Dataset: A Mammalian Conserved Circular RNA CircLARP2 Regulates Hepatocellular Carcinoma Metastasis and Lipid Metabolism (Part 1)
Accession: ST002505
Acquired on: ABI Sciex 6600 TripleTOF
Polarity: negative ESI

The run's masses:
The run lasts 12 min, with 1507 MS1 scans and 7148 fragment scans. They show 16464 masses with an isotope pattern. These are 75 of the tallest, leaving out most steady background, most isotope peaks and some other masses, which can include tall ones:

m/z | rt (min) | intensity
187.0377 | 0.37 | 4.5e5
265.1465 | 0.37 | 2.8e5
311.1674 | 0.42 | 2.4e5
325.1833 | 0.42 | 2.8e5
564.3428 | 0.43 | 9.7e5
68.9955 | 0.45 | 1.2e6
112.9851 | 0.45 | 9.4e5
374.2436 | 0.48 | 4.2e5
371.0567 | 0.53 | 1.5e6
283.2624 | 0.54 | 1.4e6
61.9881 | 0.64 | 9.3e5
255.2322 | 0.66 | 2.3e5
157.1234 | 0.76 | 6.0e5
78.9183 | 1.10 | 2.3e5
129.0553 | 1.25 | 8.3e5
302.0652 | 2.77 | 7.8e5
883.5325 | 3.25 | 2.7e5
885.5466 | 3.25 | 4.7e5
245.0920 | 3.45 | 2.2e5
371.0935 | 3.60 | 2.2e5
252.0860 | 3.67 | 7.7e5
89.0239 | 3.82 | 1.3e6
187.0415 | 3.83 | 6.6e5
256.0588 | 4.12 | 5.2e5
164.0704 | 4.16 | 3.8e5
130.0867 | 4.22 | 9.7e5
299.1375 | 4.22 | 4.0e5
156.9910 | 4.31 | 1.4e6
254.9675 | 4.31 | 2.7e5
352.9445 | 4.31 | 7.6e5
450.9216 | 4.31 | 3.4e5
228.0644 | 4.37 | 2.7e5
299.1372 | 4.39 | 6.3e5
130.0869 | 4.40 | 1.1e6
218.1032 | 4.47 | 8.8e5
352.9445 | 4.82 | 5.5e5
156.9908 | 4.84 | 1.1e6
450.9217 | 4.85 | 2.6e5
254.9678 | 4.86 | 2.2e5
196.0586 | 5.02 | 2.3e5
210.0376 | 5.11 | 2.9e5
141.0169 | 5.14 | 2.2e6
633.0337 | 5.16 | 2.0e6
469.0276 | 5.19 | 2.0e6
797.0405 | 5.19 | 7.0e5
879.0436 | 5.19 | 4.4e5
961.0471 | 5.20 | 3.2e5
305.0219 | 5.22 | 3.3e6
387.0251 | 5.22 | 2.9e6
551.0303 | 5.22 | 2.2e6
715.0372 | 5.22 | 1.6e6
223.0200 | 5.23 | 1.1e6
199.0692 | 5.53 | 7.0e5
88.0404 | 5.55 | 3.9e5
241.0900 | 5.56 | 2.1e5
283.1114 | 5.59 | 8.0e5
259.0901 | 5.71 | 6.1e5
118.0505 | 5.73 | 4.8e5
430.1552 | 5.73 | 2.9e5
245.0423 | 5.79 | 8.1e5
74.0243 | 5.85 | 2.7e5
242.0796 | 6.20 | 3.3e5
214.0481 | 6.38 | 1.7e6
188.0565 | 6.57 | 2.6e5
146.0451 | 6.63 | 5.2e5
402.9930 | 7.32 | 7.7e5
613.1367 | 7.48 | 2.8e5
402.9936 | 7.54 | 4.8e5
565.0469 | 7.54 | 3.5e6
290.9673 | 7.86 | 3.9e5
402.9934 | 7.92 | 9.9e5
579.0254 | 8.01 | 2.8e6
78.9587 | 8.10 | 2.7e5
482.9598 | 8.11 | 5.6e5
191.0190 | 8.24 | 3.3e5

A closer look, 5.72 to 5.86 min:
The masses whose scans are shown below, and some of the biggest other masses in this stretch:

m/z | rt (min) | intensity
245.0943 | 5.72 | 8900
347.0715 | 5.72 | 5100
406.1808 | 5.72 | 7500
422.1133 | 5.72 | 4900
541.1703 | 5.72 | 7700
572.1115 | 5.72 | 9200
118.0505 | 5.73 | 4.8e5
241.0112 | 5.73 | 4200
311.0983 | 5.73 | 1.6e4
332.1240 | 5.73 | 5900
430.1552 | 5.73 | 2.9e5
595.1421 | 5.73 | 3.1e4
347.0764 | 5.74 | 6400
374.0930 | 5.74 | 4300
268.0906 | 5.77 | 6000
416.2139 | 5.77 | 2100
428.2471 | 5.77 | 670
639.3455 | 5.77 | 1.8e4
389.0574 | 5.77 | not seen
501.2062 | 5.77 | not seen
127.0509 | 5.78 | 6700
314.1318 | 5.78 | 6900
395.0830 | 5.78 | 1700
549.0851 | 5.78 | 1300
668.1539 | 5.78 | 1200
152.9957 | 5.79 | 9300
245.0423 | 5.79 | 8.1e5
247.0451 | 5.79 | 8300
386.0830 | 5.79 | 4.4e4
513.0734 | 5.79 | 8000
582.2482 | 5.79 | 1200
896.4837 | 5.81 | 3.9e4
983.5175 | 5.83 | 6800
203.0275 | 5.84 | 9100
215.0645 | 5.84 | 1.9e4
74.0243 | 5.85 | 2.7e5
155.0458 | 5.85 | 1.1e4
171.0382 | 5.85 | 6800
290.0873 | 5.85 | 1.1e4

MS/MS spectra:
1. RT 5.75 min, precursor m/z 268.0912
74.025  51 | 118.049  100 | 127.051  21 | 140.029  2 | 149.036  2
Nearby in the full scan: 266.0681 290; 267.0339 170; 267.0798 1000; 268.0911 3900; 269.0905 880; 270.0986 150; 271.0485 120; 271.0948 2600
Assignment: Best ion formula, uncertain: C11H14N3O5-. This ion alone may not settle the call. Estimated probability 0.69.
Assigned peaks:
- m/z 74.025 C2H4NO2-
- m/z 118.049 C4H8NO3-
- m/z 127.051 C5H7N2O2-

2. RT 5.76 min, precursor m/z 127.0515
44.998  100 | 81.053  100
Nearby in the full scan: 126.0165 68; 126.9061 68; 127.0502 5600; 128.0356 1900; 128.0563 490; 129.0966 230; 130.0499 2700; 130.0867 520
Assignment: Appears at about the same time as scan 1, whose fragments include this mass, so it may be a piece formed before the scan. Going by this scan only: Best ion formula, uncertain: C5H7N2O2-. A better scan would help confirm this. Estimated probability 0.87.
Assigned peaks:
- m/z 44.998 CHO2-

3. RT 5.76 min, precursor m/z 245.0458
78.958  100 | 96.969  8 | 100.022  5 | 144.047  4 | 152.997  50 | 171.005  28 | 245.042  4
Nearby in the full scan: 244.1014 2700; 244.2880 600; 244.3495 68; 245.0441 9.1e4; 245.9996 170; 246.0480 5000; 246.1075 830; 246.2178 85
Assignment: Tentatively glycero-3-phospho-(1'-glycerol), O=P(O)(OCC(O)CO)OCC(O)CO (C6H15O8P, [M-H]-). Estimated probability 0.65.
Chance of each structure for C6H15O8P [M-H]-:
- glycero-3-phospho-(1'-glycerol), O=P(O)(OCC(O)CO)OCC(O)CO: 0.65
- bis(1,3-dihydroxypropan-2-yl) hydrogen phosphate, O=P(O)(OC(CO)CO)OC(CO)CO: 0.10
- O=P(O)(OCC(O)CO)OC(CO)CO: 0.04
- not listed: 0.21
Assigned peaks:
- m/z 78.958 O3P-
- m/z 96.969 H2O4P-
- m/z 152.997 C3H6O5P-
- m/z 171.005 C3H8O6P-
- m/z 245.042 C6H14O8P- (precursor)

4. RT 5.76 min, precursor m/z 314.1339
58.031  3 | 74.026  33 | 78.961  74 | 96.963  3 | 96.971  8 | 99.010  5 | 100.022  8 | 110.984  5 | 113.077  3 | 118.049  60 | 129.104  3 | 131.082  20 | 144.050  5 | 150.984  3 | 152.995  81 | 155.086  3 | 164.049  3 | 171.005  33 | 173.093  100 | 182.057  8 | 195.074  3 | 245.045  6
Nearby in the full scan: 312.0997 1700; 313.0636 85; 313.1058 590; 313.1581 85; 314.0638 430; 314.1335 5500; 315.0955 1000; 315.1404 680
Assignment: Fragments with one fitting formula: 118.049 C4H8NO3-, 74.026 C2H4NO2-. Often a marker: 74.026 (glycinate); isomers are possible.

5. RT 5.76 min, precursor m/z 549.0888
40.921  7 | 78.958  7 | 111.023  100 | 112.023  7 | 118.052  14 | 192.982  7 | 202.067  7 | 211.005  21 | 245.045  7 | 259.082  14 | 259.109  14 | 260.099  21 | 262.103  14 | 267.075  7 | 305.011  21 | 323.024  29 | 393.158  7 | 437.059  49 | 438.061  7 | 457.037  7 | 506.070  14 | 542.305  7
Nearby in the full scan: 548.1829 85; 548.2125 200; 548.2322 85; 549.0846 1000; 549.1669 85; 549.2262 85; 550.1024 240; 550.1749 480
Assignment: C18H22N4O14P-; most likely C18H23N4O14P as [M-H]-. No structure assigned. Estimated probability 0.77.
Chance of each structure for C18H23N4O14P [M-H]-:
- Uridylyl-(3',5')-uridine, O=c1ccn(C2OC(COP(=O)(O)OC3C(CO)OC(n4ccc(=O)[nH]c4=O)C3O)C(O)C2O)c(=O)[nH]1: 0.44
- O=c1ccn(C2OC(COP(=O)(O)OC3C(O)C(CO)OC3n3ccc(=O)[nH]c3=O)C(O)C2O)c(=O)[nH]1: 0.16
- O=c1ccn(C2OC(COP(=O)(O)OCC3OC(n4ccc(=O)[nH]c4=O)C(O)C3O)C(O)C2O)c(=O)[nH]1: 0.05
- not listed: 0.35
Assigned peaks:
- m/z 78.958 O3P-

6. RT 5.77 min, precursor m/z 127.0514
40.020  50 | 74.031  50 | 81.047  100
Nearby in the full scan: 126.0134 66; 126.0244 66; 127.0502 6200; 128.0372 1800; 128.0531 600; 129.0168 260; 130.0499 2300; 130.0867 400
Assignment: Comes out with scan 1, whose fragments include this mass, so it may be a piece broken off in the ion source. Without that clue: Best ion formula, uncertain: C5H7N2O2-. Estimated probability 0.78.
Assigned peaks:
- m/z 40.020 C2H2N-
- m/z 81.047 C4H5N2-

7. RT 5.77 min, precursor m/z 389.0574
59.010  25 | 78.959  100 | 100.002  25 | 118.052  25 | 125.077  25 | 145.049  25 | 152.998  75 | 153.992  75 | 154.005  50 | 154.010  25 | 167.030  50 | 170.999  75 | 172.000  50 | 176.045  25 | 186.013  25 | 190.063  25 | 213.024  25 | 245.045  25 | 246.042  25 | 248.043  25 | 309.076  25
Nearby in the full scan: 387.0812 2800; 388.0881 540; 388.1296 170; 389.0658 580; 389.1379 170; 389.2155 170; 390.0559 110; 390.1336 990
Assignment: Mass differences fit C6H8O6 to 213.024. Fragments with one fitting formula: 100.002 C3H2NO3-.

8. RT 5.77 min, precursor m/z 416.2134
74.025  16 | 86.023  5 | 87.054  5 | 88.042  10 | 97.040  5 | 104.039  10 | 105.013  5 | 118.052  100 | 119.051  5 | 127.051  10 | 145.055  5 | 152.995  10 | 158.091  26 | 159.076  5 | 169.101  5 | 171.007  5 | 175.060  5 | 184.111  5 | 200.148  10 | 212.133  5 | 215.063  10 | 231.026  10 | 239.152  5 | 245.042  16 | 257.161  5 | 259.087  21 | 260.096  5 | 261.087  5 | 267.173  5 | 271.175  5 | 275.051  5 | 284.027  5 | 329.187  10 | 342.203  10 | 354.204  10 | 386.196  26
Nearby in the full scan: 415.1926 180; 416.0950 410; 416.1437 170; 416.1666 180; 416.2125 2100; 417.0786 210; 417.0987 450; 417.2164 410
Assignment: Fragments with one fitting formula: 88.042 C3H6NO2-, 86.023 C3H4NO2-, 74.025 C2H4NO2-. Often a marker: 74.025 (glycinate); isomers are possible.

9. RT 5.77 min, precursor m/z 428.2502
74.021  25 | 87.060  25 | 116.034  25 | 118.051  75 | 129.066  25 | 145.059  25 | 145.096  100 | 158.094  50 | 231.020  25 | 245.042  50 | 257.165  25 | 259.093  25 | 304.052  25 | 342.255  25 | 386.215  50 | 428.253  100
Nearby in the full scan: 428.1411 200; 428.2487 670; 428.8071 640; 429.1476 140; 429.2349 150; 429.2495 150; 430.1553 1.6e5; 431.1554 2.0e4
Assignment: Fragments with one fitting formula: 118.051 C4H8NO3-, 116.034 C4H6NO3-. The spectrum may be mixed.

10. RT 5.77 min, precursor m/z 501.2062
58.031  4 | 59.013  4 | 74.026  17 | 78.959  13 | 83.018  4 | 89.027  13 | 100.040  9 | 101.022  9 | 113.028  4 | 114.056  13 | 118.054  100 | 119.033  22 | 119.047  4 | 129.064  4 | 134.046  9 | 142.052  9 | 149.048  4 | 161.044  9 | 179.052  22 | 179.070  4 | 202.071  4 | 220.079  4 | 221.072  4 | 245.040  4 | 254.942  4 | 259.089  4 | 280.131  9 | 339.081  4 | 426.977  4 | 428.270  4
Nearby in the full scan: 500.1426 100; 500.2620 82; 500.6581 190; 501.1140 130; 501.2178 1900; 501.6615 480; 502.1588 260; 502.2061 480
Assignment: Fragments with one fitting formula: 114.056 C5H8NO2-, 74.026 C2H4NO2-. Often a marker: 74.026 (glycinate); isomers are possible.

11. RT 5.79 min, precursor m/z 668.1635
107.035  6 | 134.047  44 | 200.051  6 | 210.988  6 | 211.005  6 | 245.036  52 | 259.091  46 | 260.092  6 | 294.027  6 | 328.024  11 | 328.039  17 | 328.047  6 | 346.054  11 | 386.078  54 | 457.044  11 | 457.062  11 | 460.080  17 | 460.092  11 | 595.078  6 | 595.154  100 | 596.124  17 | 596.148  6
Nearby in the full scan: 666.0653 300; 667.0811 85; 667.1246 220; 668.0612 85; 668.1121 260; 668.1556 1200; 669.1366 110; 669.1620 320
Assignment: Candidate ion formulas, none certain: C32H30NO15-, score 0.28.

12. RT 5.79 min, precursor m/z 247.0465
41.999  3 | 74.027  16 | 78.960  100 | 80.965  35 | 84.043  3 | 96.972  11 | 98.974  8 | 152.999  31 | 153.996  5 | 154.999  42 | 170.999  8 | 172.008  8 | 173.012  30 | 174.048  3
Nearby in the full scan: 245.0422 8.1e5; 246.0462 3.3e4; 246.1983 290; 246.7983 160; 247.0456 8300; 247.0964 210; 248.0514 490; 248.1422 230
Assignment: Best ion formula, uncertain: C8H12N2O5P-. Estimated probability 0.75.
Assigned peaks:
- m/z 78.960 O3P-
- m/z 173.012 C5H6N2O3P-

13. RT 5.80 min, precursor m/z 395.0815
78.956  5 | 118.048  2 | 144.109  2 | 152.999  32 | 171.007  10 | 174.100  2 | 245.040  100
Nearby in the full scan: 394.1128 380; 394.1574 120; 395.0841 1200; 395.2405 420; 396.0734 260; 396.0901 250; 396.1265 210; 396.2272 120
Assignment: Candidate ion formulas, none certain: C19H15N4O4S-, score 0.11.

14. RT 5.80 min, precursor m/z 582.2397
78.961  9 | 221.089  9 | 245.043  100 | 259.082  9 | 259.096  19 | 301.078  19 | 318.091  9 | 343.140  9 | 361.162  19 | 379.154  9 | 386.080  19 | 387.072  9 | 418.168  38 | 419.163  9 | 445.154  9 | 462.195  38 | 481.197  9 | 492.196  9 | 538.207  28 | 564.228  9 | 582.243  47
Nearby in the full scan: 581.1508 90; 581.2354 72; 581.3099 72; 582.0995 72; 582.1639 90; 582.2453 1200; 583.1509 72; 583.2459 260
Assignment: No confident match or formula.

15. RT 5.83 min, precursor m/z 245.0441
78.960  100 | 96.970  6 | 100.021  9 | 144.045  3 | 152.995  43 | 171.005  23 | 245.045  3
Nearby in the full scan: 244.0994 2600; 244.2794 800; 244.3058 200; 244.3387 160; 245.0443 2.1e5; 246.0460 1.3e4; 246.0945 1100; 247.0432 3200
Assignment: Composition C6H14O8P-; not identified further. Estimated probability 1.00.
Assigned peaks:
- m/z 78.960 O3P-
- m/z 96.970 H2O4P-
- m/z 152.995 C3H6O5P-
- m/z 171.005 C3H8O6P-
- m/z 245.045 C6H14O8P- (precursor)

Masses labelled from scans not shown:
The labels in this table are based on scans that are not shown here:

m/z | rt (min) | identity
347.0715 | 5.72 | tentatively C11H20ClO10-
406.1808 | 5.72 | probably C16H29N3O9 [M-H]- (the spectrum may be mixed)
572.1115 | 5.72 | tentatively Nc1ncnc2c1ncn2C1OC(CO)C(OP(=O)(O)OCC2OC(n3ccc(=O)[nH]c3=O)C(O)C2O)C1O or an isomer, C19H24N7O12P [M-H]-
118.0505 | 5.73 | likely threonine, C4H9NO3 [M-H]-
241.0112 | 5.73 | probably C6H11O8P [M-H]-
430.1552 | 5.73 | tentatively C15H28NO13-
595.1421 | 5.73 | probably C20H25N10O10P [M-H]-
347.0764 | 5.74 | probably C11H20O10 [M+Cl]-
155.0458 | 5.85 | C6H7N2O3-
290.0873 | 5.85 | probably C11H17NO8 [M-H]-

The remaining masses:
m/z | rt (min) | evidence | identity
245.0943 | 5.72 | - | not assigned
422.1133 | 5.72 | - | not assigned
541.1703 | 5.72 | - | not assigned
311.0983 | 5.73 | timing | probably [M-H]- of the molecule that gives 347.0764 (C11H20O10)
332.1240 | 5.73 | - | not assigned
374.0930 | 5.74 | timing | probably [M+NO3]- of the molecule that gives 347.0764 (C11H20O10)
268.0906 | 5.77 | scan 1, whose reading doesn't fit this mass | not assigned
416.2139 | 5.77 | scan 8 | not assigned
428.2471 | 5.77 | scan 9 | not assigned
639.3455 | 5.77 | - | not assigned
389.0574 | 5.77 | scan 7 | not assigned
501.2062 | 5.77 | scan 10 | not assigned
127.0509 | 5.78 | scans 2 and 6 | tentatively C5H7N2O2-
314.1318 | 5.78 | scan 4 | not assigned
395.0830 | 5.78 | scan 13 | not assigned
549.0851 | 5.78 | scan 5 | probably C18H23N4O14P [M-H]-
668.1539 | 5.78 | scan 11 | not assigned
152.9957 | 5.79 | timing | probably an in-source fragment of the molecule that gives 245.0423 (tentatively glycero-3-phospho-(1'-glycerol))
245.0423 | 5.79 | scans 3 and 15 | tentatively glycero-3-phospho-(1'-glycerol), C6H15O8P [M-H]-
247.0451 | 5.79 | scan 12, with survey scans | probably an isotope peak of 245.0423, and not the ion that its scan alone suggests
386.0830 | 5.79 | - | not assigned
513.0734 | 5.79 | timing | probably [2M+Na-2H]- of the molecule that gives 245.0423 (tentatively glycero-3-phospho-(1'-glycerol))
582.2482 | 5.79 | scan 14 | not assigned
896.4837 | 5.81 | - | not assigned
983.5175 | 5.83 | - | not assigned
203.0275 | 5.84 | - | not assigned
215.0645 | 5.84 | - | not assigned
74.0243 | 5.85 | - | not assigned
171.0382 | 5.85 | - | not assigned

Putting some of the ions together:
- At 5.74 min, 3 masses probably come from one molecule, C11H20O10: 347.0764 [M+Cl]-, 311.0983 [M-H]- and 374.0930 [M+NO3]-.
- At 5.79 min, 3 masses probably come from one molecule, tentatively glycero-3-phospho-(1'-glycerol) (C6H15O8P): 245.0423 [M-H]-, 513.0734 [2M+Na-2H]- and 152.9957 fragment.